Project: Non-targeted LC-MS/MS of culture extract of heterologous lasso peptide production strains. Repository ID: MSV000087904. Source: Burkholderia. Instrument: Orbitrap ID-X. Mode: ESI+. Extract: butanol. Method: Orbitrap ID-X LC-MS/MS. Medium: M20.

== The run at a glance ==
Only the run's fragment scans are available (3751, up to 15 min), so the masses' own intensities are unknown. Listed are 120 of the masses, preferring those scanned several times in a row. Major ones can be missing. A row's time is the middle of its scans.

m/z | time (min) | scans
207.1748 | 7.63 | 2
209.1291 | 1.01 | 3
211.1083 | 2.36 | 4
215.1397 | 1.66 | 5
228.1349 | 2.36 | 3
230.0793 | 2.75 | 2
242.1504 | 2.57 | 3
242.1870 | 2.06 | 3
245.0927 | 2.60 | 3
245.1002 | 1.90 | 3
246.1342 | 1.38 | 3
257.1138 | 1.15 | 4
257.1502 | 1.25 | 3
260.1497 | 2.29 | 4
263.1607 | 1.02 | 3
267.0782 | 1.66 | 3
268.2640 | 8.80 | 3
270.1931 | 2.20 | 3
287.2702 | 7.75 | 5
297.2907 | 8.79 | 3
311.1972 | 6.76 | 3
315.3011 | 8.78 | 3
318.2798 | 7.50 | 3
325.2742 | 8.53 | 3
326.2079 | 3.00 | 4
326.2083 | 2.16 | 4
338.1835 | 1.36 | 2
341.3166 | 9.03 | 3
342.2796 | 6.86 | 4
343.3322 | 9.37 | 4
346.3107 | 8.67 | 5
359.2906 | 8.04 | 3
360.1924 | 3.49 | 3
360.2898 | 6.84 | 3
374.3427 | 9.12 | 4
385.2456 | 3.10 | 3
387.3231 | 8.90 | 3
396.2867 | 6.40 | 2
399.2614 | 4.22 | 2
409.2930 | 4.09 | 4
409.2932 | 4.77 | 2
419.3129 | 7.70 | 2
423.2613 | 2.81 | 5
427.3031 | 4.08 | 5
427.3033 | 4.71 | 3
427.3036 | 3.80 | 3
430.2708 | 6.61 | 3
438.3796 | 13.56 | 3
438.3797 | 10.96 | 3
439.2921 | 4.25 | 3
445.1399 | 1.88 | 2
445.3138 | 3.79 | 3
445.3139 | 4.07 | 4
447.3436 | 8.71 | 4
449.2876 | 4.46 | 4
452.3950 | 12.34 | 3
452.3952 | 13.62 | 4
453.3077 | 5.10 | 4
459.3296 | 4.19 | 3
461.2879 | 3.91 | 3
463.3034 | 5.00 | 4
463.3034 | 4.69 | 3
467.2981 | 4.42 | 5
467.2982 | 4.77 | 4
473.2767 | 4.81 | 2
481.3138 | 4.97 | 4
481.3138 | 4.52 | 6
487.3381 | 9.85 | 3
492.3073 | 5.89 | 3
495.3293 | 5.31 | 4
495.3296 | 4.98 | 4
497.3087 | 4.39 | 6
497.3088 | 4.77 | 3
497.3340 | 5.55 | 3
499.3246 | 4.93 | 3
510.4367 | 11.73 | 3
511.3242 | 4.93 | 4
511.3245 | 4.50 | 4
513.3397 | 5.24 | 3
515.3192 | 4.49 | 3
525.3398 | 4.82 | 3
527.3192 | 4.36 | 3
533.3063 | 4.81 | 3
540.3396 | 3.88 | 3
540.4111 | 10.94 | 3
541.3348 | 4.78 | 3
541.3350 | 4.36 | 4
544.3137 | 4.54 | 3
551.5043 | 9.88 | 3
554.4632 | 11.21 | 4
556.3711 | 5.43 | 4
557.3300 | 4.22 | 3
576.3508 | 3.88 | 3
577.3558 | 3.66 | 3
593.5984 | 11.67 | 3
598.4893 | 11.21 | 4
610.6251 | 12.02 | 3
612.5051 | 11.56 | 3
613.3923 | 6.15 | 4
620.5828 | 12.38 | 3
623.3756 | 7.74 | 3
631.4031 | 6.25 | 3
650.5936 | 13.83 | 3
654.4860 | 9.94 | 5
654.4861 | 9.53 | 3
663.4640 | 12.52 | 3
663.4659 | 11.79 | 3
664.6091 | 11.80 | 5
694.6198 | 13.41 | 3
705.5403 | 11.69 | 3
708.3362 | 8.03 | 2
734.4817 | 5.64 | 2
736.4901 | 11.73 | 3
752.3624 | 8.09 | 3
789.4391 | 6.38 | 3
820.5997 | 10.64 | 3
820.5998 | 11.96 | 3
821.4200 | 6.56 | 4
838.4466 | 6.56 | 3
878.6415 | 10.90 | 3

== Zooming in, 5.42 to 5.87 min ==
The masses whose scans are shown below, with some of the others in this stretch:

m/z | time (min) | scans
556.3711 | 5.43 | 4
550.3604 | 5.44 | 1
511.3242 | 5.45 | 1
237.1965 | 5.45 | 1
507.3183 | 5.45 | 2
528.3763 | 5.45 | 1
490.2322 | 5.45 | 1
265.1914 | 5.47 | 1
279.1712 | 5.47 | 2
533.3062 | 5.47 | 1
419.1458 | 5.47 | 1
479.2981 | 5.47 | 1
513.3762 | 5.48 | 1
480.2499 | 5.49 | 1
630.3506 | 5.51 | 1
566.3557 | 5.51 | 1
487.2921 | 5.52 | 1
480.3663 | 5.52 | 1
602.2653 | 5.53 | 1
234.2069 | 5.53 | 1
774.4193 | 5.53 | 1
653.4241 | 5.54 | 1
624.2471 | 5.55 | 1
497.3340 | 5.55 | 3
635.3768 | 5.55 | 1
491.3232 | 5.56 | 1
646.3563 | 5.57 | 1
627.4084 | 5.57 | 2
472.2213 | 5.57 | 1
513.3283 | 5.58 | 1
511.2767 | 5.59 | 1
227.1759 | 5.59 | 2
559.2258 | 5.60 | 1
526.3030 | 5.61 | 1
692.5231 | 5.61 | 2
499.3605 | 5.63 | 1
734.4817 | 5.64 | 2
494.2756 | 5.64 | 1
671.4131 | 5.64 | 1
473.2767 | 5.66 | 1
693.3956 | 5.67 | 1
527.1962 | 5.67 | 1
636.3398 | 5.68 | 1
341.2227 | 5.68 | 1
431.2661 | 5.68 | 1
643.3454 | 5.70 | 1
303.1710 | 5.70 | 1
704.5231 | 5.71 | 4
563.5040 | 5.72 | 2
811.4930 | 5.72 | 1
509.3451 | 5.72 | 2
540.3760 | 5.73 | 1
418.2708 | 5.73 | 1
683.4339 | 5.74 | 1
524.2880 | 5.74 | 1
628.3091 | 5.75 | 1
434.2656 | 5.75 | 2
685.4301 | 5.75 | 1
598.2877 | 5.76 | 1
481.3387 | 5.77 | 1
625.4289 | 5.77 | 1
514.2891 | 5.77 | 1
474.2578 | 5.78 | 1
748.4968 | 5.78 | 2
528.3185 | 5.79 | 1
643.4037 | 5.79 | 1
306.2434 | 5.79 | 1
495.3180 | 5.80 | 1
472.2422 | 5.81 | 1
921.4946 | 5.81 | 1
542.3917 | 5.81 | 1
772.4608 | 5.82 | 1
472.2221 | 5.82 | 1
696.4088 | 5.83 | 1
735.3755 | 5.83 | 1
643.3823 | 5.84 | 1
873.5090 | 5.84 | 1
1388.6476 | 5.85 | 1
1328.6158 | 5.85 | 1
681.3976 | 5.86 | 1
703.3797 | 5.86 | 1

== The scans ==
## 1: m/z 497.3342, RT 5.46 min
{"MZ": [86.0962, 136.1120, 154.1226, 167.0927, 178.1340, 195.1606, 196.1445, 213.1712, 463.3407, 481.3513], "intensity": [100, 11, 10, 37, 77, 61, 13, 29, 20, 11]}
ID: Best ion formula, uncertain: C25H45N4O6+.
Fragment ions:
86.0962: C5H12N+
136.1120: C9H14N+
154.1226: C9H16NO+
167.0927: C7H11N4O+
178.1340: C10H16N3+
195.1606: C10H19N4+
196.1445: C10H18N3O+
213.1712: C10H21N4O+

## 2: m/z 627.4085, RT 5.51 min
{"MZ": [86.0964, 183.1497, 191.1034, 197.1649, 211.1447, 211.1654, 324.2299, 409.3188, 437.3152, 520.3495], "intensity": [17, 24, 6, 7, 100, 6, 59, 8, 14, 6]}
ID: Ion C30H55N6O8+, likely [M+H]+ of C30H54N6O8; structure open.
Fragment ions:
86.0964: C5H12N+
183.1497: C10H19N2O+
197.1649: C11H21N2O+
211.1447: C11H19N2O2+
437.3152: C28H41N2O2+
520.3495: C27H46N5O5+

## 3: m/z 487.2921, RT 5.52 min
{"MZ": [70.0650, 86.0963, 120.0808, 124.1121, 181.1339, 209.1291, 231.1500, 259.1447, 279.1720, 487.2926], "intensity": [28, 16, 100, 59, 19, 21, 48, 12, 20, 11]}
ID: Best ion formula, uncertain: C26H39N4O5+.
Fragment ions:
70.0650: C4H8N+
86.0963: C5H12N+
120.0808: C8H10N+
124.1121: C8H14N+
181.1339: C10H17N2O+
209.1291: C11H17N2O2+
231.1500: C14H19N2O+
259.1447: C15H19N2O2+
279.1720: C18H21N3+•
487.2926: precursor

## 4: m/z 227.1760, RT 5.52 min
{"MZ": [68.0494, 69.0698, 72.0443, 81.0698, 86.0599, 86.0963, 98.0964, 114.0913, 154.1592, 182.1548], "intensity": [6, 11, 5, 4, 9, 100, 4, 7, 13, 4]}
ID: The ion is C12H23N2O2+. Likely class: Carboxylic acids and derivatives.
Fragment ions:
68.0494: C4H6N+
69.0698: C5H9+
72.0443: C3H6NO+
86.0599: C4H8NO+
86.0963: C5H12N+
98.0964: C6H12N+
114.0913: C6H12NO+
154.1592: C10H20N+ (C2H3NO2 lost)
182.1548: C11H20NO+ (CH3NO lost)

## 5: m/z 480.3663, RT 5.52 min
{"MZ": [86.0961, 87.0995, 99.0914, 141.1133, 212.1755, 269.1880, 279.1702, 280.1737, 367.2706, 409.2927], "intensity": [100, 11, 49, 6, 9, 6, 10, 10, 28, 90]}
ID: Fragments with one fitting formula: 141.1133 C6H13N4+, 99.0914 C5H11N2+, 86.0961 C5H12N+. Often a marker: 86.0961 (leucine or isoleucine immonium); isomers are possible. No formula scored well. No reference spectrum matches.

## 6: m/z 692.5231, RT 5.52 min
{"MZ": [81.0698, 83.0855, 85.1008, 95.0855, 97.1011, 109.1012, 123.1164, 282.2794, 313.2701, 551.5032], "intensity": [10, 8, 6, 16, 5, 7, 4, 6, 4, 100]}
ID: Level 3: PE 32:0 | C37H74NO8P | [M+H]+.
Fragment ions:
81.0698: C6H9+
83.0855: C6H11+
85.1008: C6H13+
95.0855: C7H11+
97.1011: C7H13+
109.1012: C8H13+
282.2794: C18H36NO+
551.5032: C35H67O4+

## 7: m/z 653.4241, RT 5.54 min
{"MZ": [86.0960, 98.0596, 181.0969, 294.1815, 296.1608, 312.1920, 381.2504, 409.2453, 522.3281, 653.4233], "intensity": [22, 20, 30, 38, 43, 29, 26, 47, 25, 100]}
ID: Ion C32H57N6O8+, likely [M+H]+ of C32H56N6O8; structure open. Likely class: Polypeptides.
Fragment ions:
86.0960: C5H12N+
98.0596: C5H8NO+
181.0969: C9H13N2O2+
294.1815: C15H24N3O3+
296.1608: C14H22N3O4+
312.1920: C15H26N3O4+
381.2504: C19H33N4O4+
409.2453: C20H33N4O5+
522.3281: C26H44N5O6+
653.4233: precursor

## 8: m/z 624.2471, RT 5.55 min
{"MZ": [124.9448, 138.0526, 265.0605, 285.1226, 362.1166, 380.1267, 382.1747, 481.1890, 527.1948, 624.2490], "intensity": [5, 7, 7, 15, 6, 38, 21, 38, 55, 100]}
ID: Ion C29H39N5NaO7S+, likely [M+Na]+ of C29H39N5O7S; structure open.
Fragment ions:
138.0526: C5H9NNaO2+
362.1166: C17H20N3O4S+
624.2490: precursor
Candidates for C29H39N5O7S [M+Na]+, with the chance of each:
CSCCC(NC(=O)C1CCC(=O)N1)C(=O)N1CCCC1C(=O)NC(Cc1ccccc1)C(=O)N1CCCC1C(=O)O (in silico) (18%)
none of these (82%)

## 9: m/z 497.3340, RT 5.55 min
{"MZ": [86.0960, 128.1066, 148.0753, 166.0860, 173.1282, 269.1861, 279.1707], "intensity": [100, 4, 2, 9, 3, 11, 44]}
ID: Best ion formula, uncertain: C25H45N4O6+. This scan alone may not settle the call.
Fragment ions:
86.0960: C5H12N+
128.1066: C7H14NO+
166.0860: C9H12NO2+
269.1861: C14H25N2O3+
279.1707: C15H23N2O3+

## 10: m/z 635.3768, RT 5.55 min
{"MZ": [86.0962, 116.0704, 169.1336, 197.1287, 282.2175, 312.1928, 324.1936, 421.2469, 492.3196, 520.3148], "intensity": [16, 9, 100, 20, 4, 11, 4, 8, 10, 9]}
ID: Ion C31H51N6O8+, likely [M+H]+ of C31H50N6O8; structure open. Likely class: Polypeptides.
Fragment ions:
86.0962: C5H12N+
116.0704: C5H10NO2+
169.1336: C9H17N2O+
197.1287: C10H17N2O2+
312.1928: C15H26N3O4+

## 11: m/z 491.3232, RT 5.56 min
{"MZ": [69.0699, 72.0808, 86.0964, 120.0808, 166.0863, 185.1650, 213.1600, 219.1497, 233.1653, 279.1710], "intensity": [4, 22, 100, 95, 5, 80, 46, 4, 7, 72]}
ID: [M+H]+ of C26H42N4O5; a weak lead is CC(C)CC(N)C(=O)NC(CC(C)C)C(=O)NC(C(=O)NC(Cc1ccccc1)C(=O)O)C(C)C or something close to it. Likely class: Polypeptides.
Fragment ions:
69.0699: C5H9+
72.0808: C4H10N+
86.0964: C5H12N+
120.0808: C8H10N+
166.0863: C9H12NO2+
185.1650: C10H21N2O+
213.1600: C11H21N2O2+
219.1497: C13H19N2O+
233.1653: C14H21N2O+
279.1710: C15H23N2O3+

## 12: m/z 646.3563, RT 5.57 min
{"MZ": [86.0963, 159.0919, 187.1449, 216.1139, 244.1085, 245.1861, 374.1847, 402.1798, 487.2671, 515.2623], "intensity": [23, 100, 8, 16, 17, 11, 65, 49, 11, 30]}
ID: Ion C31H48N7O8+, likely [M+H]+ of C31H47N7O8; structure open. Likely class: Polypeptides.
Fragment ions:
86.0963: C5H12N+
159.0919: C10H11N2+
187.1449: C9H19N2O2+
216.1139: C12H14N3O+
244.1085: C13H14N3O2+
245.1861: C12H25N2O3+
374.1847: C20H26N2O5+•
402.1798: C21H26N2O6+•

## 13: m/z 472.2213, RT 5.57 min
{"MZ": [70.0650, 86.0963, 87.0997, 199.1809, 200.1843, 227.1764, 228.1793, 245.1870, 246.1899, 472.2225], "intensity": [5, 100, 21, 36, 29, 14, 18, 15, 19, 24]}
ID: Fragments with one fitting formula: 86.0963 C5H12N+, 70.0650 C4H8N+. Often a marker: 86.0963 (leucine or isoleucine immonium); isomers are possible. No formula scored well. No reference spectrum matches.

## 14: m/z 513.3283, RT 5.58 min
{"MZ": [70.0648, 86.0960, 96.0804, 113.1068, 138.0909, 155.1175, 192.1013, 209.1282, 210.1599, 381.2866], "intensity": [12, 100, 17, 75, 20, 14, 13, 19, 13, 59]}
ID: Mass differences fit C5H8O4 to 381.2866. Fragments with one fitting formula: 113.1068 C6H13N2+, 96.0804 C6H10N+, 86.0960 C5H12N+, 70.0648 C4H8N+. Often a marker: 86.0960 (leucine or isoleucine immonium); isomers are possible. Ranked ion formulas (unconfirmed): C25H45N4O7+, score 0.28. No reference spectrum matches.

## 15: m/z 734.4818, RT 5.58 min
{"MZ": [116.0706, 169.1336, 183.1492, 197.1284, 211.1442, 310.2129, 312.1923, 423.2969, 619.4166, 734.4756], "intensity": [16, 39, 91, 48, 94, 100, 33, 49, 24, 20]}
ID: Fragments with one fitting formula: 169.1336 C9H17N2O+, 116.0706 C5H10NO2+. Ranked ion formulas (unconfirmed): C36H68N3O12+, score 0.08. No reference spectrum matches.

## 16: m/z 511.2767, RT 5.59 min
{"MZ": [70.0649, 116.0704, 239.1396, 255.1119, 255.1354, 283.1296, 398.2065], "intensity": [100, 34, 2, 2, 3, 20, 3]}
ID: Fragments with one fitting formula: 116.0704 C5H10NO2+, 70.0649 C4H8N+. Often a marker: 70.0649 (proline immonium); isomers are possible. Ranked ion formulas (unconfirmed): C24H39N4O8+, score 0.10. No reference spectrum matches.

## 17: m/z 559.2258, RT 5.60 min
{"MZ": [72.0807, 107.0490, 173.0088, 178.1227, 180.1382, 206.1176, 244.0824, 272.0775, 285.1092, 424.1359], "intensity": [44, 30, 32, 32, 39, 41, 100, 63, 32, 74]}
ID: Ion C24H39N4O7S2+, likely [M+H]+ of C24H38N4O7S2; structure open.
Fragment ions:
72.0807: C4H10N+
107.0490: C7H7O+
178.1227: C11H16NO+
180.1382: C11H18NO+
206.1176: C12H16NO2+
424.1359: C19H26N3O4S2+

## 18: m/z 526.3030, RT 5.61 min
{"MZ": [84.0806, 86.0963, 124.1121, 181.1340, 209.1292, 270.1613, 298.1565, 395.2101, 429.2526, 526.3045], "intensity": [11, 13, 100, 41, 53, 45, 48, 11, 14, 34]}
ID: Best ion formula, uncertain: C28H40N5O5+.
Fragment ions:
84.0806: C5H10N+
86.0963: C5H12N+
124.1121: C8H14N+
181.1340: C10H17N2O+
209.1292: C11H17N2O2+
526.3045: precursor

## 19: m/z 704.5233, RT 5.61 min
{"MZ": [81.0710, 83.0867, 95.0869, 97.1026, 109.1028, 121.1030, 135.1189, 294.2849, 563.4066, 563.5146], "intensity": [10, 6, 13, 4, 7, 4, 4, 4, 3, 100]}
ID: The ion is C38H75NO8P+.
Fragment ions:
563.5146: C33H72O4P+

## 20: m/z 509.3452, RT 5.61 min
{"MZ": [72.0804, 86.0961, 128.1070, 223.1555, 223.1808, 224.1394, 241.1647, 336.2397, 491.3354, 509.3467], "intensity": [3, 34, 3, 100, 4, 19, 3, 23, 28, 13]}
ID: Best ion formula, uncertain: C25H45N6O5+.
Fragment ions:
86.0961: C5H12N+
223.1555: C11H19N4O+
224.1394: C11H18N3O2+
336.2397: C17H30N5O2+
491.3354: C25H43N6O4+ (H2O lost)
509.3467: precursor

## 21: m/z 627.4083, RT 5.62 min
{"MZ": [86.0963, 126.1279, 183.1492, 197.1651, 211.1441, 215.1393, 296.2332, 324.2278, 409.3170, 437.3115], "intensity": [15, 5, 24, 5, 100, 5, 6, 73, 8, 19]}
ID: Ion C30H55N6O8+, likely [M+H]+ of C30H54N6O8; structure open. Likely class: Polypeptides.
Fragment ions:
86.0963: C5H12N+
126.1279: C8H16N+
183.1492: C10H19N2O+
197.1651: C11H21N2O+
211.1441: C11H19N2O2+
215.1393: C10H19N2O3+
296.2332: C16H30N3O2+
324.2278: C17H30N3O3+

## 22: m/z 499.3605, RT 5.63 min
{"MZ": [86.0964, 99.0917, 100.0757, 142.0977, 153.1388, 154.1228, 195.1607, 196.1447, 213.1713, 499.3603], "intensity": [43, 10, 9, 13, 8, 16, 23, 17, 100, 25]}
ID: Ion C24H47N6O5+, likely [M+H]+ of C24H46N6O5; structure open.
Fragment ions:
86.0964: C5H12N+
99.0917: C5H11N2+
100.0757: C5H10NO+
142.0977: C6H12N3O+
153.1388: C9H17N2+
154.1228: C9H16NO+
195.1607: C10H19N4+
196.1447: C10H18N3O+
213.1713: C10H21N4O+
499.3603: precursor

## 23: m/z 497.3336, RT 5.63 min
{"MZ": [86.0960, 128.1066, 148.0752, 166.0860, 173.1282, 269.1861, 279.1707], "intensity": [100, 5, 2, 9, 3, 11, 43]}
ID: Best ion formula, uncertain: C25H45N4O6+. This scan alone may not settle the call.
Fragment ions:
86.0960: C5H12N+
128.1066: C7H14NO+
166.0860: C9H12NO2+
269.1861: C14H25N2O3+
279.1707: C15H23N2O3+

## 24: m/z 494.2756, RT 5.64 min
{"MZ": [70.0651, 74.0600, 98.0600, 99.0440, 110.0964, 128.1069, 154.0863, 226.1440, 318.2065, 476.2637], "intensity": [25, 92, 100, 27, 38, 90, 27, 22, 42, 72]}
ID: The ion is C26H40NO8+.
Fragment ions:
70.0651: C4H8N+
74.0600: C3H8NO+
98.0600: C5H8NO+
99.0440: C5H7O2+
110.0964: C7H12N+
128.1069: C7H14NO+
154.0863: C8H12NO2+
226.1440: C12H20NO3+
318.2065: C19H28NO3+
476.2637: C26H38NO7+ (H2O lost)

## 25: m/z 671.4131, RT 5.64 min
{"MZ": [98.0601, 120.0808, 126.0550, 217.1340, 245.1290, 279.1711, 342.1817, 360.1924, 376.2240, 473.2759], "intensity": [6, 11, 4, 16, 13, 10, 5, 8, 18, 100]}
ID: Ion C35H55N6O7+, likely [M+H]+ of C35H54N6O7; structure open. Likely class: Polypeptides.
Fragment ions:
98.0601: C5H8NO+
120.0808: C8H10N+
126.0550: C6H8NO2+
217.1340: C13H17N2O+
245.1290: C14H17N2O2+
279.1711: C15H23N2O3+
342.1817: C19H24N3O3+
360.1924: C19H26N3O4+
376.2240: C20H30N3O4+
473.2759: C25H37N4O5+
Candidates for C35H54N6O7 [M+H]+, with the chance of each:
CC(C)CC(NC(=O)C(Cc1ccccc1)NC(=O)C1CCCN1C(=O)C1CCCN1C(=O)C(NC(=O)C(N)C(C)C)C(C)C)C(=O)O (47%)
CCC(C)C(NC(=O)C(Cc1ccccc1)NC(=O)C1CCCN1C(=O)C1CCCN1C(=O)C(NC(=O)C(N)C(C)C)C(C)C)C(=O)O (in silico) (3%)
none of these (50%)

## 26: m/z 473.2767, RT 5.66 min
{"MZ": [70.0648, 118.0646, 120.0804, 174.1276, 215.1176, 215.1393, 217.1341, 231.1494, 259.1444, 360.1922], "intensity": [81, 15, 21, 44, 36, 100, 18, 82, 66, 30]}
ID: Best ion formula, uncertain: C25H37N4O5+.
Fragment ions:
70.0648: C4H8N+
118.0646: C8H8N+
120.0804: C8H10N+
174.1276: C12H16N+
215.1176: C13H15N2O+
215.1393: C10H19N2O3+
217.1341: C13H17N2O+
231.1494: C14H19N2O+
259.1444: C15H19N2O2+
360.1922: C19H26N3O4+

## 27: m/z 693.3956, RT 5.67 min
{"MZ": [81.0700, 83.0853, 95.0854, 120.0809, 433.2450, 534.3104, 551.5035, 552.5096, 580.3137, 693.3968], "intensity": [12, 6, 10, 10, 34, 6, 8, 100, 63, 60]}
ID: Comes out with scan 25, and together they fit one molecule, C35H54N6O7, as [M+H]+ there and [M+Na]+ here. That would make the ion C35H54N6NaO7+.
Fragment ions:
81.0700: C6H9+
83.0853: C6H11+
95.0854: C7H11+
120.0809: C8H10N+
693.3968: precursor
Candidates for C35H54N6O7 [M+Na]+, with the chance of each:
CC(C)CC(NC(=O)C(Cc1ccccc1)NC(=O)C1CCCN1C(=O)C1CCCN1C(=O)C(NC(=O)C(N)C(C)C)C(C)C)C(=O)O (40%)
CCC(C)C(NC(=O)C(Cc1ccccc1)NC(=O)C1CCCN1C(=O)C1CCCN1C(=O)C(NC(=O)C(N)C(C)C)C(C)C)C(=O)O (in silico) (5%)
none of these (55%)

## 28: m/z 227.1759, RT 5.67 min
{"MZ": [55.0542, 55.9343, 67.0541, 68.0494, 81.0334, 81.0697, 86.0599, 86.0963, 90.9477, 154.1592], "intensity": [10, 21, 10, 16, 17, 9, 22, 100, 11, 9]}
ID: Ion C12H23N2O2+, likely [M+H]+ of C12H22N2O2; structure open.
Fragment ions:
55.0542: C4H7+
67.0541: C5H7+
68.0494: C4H6N+
81.0334: C5H5O+
81.0697: C6H9+
86.0599: C4H8NO+
86.0963: C5H12N+
154.1592: C10H20N+ (C2H3NO2 lost)
Candidates for C12H22N2O2 [M+H]+, with the chance of each:
Cyclo(L-leucyl-leucyl), CC(C)CC1NC(=O)C(CC(C)C)NC1=O (29%)
Cyclo-(Leu-Ile), CCC(C)C1N=C(O)C(CC(C)C)N=C1O (4%)
none of these (67%)

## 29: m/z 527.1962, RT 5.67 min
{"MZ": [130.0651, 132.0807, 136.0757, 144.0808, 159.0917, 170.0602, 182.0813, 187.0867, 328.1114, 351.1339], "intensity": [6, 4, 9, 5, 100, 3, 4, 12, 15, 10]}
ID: Ion C26H31N4O6S+, likely [M+H]+ of C26H30N4O6S; structure open. Likely class: Polypeptides.
Fragment ions:
130.0651: C9H8N+
136.0757: C8H10NO+
144.0808: C10H10N+
159.0917: C10H11N2+
187.0867: C11H11N2O+
Candidates for C26H30N4O6S [M+H]+, with the chance of each:
CSCCC(NC=O)C(=O)NC(Cc1c[nH]c2ccccc12)C(=O)NC(Cc1ccc(O)cc1)C(=O)O (in silico) (18%)
none of these (82%)

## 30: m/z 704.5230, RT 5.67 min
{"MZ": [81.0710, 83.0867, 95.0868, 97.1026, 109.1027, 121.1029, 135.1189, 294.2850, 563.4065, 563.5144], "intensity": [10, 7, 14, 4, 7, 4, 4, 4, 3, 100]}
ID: The ion is C38H75NO8P+. Likely class: Glycerophospholipids.
Fragment ions:
563.5144: C33H72O4P+

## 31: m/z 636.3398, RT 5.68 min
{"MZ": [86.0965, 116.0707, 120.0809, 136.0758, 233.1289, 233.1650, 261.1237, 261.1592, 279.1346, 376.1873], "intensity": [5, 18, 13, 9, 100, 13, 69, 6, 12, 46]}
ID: Ion C34H46N5O7+, likely [M+H]+ of C34H45N5O7; structure open.
Fragment ions:
86.0965: C5H12N+
116.0707: C5H10NO2+
120.0809: C8H10N+
136.0758: C8H10NO+
233.1289: C13H17N2O2+
233.1650: C14H21N2O+
261.1237: C14H17N2O3+
261.1592: C15H21N2O2+
279.1346: C14H19N2O4+
376.1873: C19H26N3O5+
Candidates for C34H45N5O7 [M+H]+, with the chance of each:
CCC(C)C(NC(=O)C(N)Cc1ccccc1)C(=O)N1CCCC1C(=O)NC(Cc1ccc(O)cc1)C(=O)N1CCCC1C(=O)O (in silico) (7%)
CC(C)CC(NC(=O)C(N)Cc1ccccc1)C(=O)N1CCCC1C(=O)NC(Cc1ccc(O)cc1)C(=O)N1CCCC1C(=O)O (in silico) (5%)
none of these (88%)

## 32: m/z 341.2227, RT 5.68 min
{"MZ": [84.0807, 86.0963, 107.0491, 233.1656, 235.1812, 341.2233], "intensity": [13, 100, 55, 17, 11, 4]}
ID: The ion is C21H29N2O2+. Likely class: Carboxylic acids and derivatives.
Fragment ions:
84.0807: C5H10N+
86.0963: C5H12N+
107.0491: C7H7O+
233.1656: C14H21N2O+
235.1812: C14H23N2O+
341.2233: precursor

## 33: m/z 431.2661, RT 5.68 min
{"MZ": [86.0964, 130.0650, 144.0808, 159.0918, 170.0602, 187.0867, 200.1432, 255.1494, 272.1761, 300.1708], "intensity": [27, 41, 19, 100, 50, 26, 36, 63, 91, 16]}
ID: [M+H]+ of C23H34N4O4; a weak lead is CCC(C)C(NC(=O)C(N)Cc1c[nH]c2ccccc12)C(=O)NC(CC(C)C)C(=O)O or something close to it.
Fragment ions:
86.0964: C5H12N+
130.0650: C9H8N+
144.0808: C10H10N+
159.0918: C10H11N2+
170.0602: C11H8NO+
187.0867: C11H11N2O+
200.1432: C14H18N+
255.1494: C16H19N2O+
272.1761: C16H22N3O+
300.1708: C17H22N3O2+
Candidates for C23H34N4O4 [M+H]+, with the chance of each:
CCC(C)C(NC(=O)C(N)Cc1c[nH]c2ccccc12)C(=O)NC(CC(C)C)C(=O)O (13%)
CCC(C)C(NC(=O)C(CC(C)C)NC(=O)C(N)Cc1c[nH]c2ccccc12)C(=O)O (11%)
CCC(C)C(NC(=O)C(NC(=O)C(N)Cc1c[nH]c2ccccc12)C(C)CC)C(=O)O (9%)
CC(C)CC(NC(=O)C(CC(C)C)NC(=O)C(N)Cc1c[nH]c2ccccc12)C(=O)O (9%)
none of these (58%)

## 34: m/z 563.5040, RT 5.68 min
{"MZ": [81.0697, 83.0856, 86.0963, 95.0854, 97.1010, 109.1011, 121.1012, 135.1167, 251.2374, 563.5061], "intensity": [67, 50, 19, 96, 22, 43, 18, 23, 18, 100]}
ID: Fragments with one fitting formula: 135.1167 C10H15+, 121.1012 C9H13+, 109.1011 C8H13+, 97.1010 C7H13+, 95.0854 C7H11+, 86.0963 C5H12N+, 83.0856 C6H11+, 81.0697 C6H9+. Often a marker: 86.0963 (leucine or isoleucine immonium); isomers are possible. No formula scored well. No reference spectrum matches.

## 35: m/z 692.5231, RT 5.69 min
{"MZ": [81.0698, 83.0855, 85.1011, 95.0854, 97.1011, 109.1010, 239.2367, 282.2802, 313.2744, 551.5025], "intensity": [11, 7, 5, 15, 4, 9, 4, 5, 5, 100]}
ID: Level 3: PE 32:0 | C37H74NO8P | [M+H]+. Sum composition; the individual chains are not resolved.
Fragment ions:
81.0698: C6H9+
83.0855: C6H11+
85.1011: C6H13+
95.0854: C7H11+
109.1010: C8H13+
239.2367: C16H31O+
282.2802: C18H36NO+
313.2744: C19H37O3+
551.5025: C35H67O4+

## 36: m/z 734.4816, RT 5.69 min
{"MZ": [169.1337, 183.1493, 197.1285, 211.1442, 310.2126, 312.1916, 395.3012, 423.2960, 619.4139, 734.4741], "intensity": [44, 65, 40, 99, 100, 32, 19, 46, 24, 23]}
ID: Fragments with one fitting formula: 169.1337 C9H17N2O+. Ranked ion formulas (unconfirmed): C36H68N3O12+, score 0.11. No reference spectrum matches.

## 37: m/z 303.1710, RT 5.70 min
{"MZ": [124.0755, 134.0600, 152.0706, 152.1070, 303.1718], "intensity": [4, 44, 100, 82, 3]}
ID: Ion C17H23N2O3+, likely [M+H]+ of C17H22N2O3; structure open. Likely class: Pyridines and derivatives.
Fragment ions:
134.0600: C8H8NO+
152.0706: C8H10NO2+
152.1070: C9H14NO+
303.1718: precursor

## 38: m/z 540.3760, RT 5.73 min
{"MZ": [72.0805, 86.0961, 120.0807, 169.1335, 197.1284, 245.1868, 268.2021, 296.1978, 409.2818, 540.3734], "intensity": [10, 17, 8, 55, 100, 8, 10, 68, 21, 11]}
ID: Ion C27H50N5O6+, likely [M+H]+ of C27H49N5O6; structure open. Likely class: Polypeptides.
Fragment ions:
72.0805: C4H10N+
86.0961: C5H12N+
120.0807: C8H10N+
169.1335: C9H17N2O+
197.1284: C10H17N2O2+
245.1868: C12H25N2O3+
268.2021: C14H26N3O2+
296.1978: C15H26N3O3+
409.2818: C21H37N4O4+
540.3734: precursor

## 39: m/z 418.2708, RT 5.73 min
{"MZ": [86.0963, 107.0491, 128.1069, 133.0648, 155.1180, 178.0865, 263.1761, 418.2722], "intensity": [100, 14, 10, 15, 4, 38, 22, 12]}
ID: Best ion formula, uncertain: C23H36N3O4+. Another ion of the same compound would help confirm this.
Fragment ions:
86.0963: C5H12N+
107.0491: C7H7O+
128.1069: C7H14NO+
133.0648: C9H9O+
155.1180: C8H15N2O+
178.0865: C10H12NO2+
263.1761: C15H23N2O2+
418.2722: precursor

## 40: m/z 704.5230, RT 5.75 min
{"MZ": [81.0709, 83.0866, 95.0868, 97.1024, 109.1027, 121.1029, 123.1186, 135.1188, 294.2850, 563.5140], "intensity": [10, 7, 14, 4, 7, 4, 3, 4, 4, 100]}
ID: The ion is C38H75NO8P+. Likely class: Glycerophospholipids.
Fragment ions:
81.0709: C6H9+
563.5140: C33H72O4P+

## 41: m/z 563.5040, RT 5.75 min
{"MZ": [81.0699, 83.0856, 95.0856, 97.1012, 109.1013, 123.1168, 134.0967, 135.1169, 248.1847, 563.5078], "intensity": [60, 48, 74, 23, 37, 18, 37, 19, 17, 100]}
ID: Fragments with one fitting formula: 135.1169 C10H15+, 134.0967 C9H12N+, 123.1168 C9H15+, 109.1013 C8H13+, 97.1012 C7H13+, 95.0856 C7H11+, 83.0856 C6H11+, 81.0699 C6H9+. No formula scored well. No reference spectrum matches.

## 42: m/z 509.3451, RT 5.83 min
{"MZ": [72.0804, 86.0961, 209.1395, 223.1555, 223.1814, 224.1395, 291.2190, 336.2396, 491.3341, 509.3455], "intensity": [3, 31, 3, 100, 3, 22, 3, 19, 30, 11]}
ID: Best ion formula, uncertain: C25H45N6O5+.
Fragment ions:
86.0961: C5H12N+
223.1555: C11H19N4O+
224.1395: C11H18N3O2+
336.2396: C17H30N5O2+
491.3341: C25H43N6O4+ (H2O lost)
509.3455: precursor

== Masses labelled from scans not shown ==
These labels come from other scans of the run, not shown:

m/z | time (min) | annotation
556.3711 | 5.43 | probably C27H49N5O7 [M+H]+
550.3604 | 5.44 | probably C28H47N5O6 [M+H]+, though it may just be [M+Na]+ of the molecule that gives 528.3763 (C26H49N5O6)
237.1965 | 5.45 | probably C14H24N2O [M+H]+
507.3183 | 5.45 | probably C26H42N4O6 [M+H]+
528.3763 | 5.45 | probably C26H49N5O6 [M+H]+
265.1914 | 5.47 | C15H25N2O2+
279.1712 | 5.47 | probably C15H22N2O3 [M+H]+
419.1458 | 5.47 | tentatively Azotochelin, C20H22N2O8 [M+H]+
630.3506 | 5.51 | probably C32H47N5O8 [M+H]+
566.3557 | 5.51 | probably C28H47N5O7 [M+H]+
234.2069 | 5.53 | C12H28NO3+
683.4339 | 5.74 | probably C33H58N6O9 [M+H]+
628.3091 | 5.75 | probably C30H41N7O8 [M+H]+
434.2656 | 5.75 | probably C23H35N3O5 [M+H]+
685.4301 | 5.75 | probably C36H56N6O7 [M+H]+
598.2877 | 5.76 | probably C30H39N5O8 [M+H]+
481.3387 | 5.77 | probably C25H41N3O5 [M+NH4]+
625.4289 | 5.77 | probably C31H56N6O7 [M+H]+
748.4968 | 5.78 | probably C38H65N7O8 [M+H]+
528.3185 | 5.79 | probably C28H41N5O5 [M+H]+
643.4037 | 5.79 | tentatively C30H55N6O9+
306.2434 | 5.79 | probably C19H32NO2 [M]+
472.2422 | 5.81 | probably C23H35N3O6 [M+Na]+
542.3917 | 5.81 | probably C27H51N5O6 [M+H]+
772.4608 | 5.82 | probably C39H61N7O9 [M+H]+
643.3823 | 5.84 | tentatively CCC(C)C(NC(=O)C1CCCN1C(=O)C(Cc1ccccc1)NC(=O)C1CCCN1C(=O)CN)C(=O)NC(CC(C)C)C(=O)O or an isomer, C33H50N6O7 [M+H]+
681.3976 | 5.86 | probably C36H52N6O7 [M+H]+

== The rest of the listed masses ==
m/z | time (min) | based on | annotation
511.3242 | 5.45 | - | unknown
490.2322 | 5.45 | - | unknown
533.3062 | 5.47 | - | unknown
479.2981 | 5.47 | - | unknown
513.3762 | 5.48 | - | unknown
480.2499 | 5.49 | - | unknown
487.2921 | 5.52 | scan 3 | tentatively C26H39N4O5+
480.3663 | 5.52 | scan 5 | unknown
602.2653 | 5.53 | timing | probably [M+H]+ of the molecule that gives 624.2471 (C29H39N5O7S)
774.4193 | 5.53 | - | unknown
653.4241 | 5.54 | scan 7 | probably C32H56N6O8 [M+H]+
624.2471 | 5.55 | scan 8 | probably C29H39N5O7S [M+Na]+
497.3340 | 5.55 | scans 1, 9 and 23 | tentatively C25H45N4O6+
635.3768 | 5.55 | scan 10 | probably C31H50N6O8 [M+H]+
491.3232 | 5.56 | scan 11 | tentatively CC(C)CC(N)C(=O)NC(CC(C)C)C(=O)NC(C(=O)NC(Cc1ccccc1)C(=O)O)C(C)C or an isomer, C26H42N4O5 [M+H]+
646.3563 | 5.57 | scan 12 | probably C31H47N7O8 [M+H]+
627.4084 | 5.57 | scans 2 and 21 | probably C30H54N6O8 [M+H]+
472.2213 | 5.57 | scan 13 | unknown
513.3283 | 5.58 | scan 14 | unknown
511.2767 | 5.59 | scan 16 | unknown
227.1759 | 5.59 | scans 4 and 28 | probably C12H22N2O2 [M+H]+
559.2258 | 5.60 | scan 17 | probably C24H38N4O7S2 [M+H]+
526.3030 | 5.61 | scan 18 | tentatively C28H40N5O5+
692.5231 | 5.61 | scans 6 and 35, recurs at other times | PE 32:0, C37H74NO8P [M+H]+ (perhaps background, or a peak's tail)
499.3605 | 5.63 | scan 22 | probably C24H46N6O5 [M+H]+
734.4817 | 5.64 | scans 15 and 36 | unknown
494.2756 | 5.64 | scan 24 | C26H40NO8+
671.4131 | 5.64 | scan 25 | probably C35H54N6O7 [M+H]+
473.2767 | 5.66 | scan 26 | tentatively C25H37N4O5+
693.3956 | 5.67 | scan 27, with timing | probably [M+Na]+ of the molecule that gives 671.4131 (C35H54N6O7)
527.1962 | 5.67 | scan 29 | probably C26H30N4O6S [M+H]+
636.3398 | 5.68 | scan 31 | probably C34H45N5O7 [M+H]+
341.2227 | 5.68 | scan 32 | C21H29N2O2+
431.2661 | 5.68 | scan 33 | tentatively CCC(C)C(NC(=O)C(N)Cc1c[nH]c2ccccc12)C(=O)NC(CC(C)C)C(=O)O or an isomer, C23H34N4O4 [M+H]+
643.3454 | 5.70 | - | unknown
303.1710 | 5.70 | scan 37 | probably C17H22N2O3 [M+H]+
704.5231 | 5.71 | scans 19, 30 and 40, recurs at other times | C38H75NO8P+ (perhaps background, or a peak's tail)
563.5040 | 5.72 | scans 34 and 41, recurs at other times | unknown (perhaps background, or a peak's tail)
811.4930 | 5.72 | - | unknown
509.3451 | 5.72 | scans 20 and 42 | tentatively C25H45N6O5+
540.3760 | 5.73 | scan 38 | probably C27H49N5O6 [M+H]+
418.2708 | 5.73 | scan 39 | tentatively C23H36N3O4+
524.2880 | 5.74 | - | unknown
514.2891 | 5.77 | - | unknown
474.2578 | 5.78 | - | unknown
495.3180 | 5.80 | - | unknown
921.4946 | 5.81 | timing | probably [2M+Na]+ of the molecule that gives 472.2422 (C23H35N3O6)
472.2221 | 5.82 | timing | probably [M+K]+ of the molecule that gives 434.2656 (C23H35N3O5)
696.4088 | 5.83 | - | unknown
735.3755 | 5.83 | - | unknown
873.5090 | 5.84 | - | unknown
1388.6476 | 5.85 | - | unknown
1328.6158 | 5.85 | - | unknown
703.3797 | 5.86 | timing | probably [M+Na]+ of the molecule that gives 681.3976 (C36H52N6O7)

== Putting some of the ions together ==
- At 5.55 min, 2 masses probably come from one molecule, C29H39N5O7S: 624.2471 [M+Na]+ and 602.2653 [M+H]+.
- At 5.64 min, 2 masses probably come from one molecule, C35H54N6O7: 671.4131 [M+H]+ and 693.3956 [M+Na]+.
- At 5.75 min, 2 masses probably come from one molecule, C23H35N3O5: 434.2656 [M+H]+ and 472.2221 [M+K]+.
- At 5.81 min, 2 masses probably come from one molecule, C23H35N3O6: 472.2422 [M+Na]+ and 921.4946 [2M+Na]+.
- At 5.86 min, 2 masses probably come from one molecule, C36H52N6O7: 681.3976 [M+H]+ and 703.3797 [M+Na]+.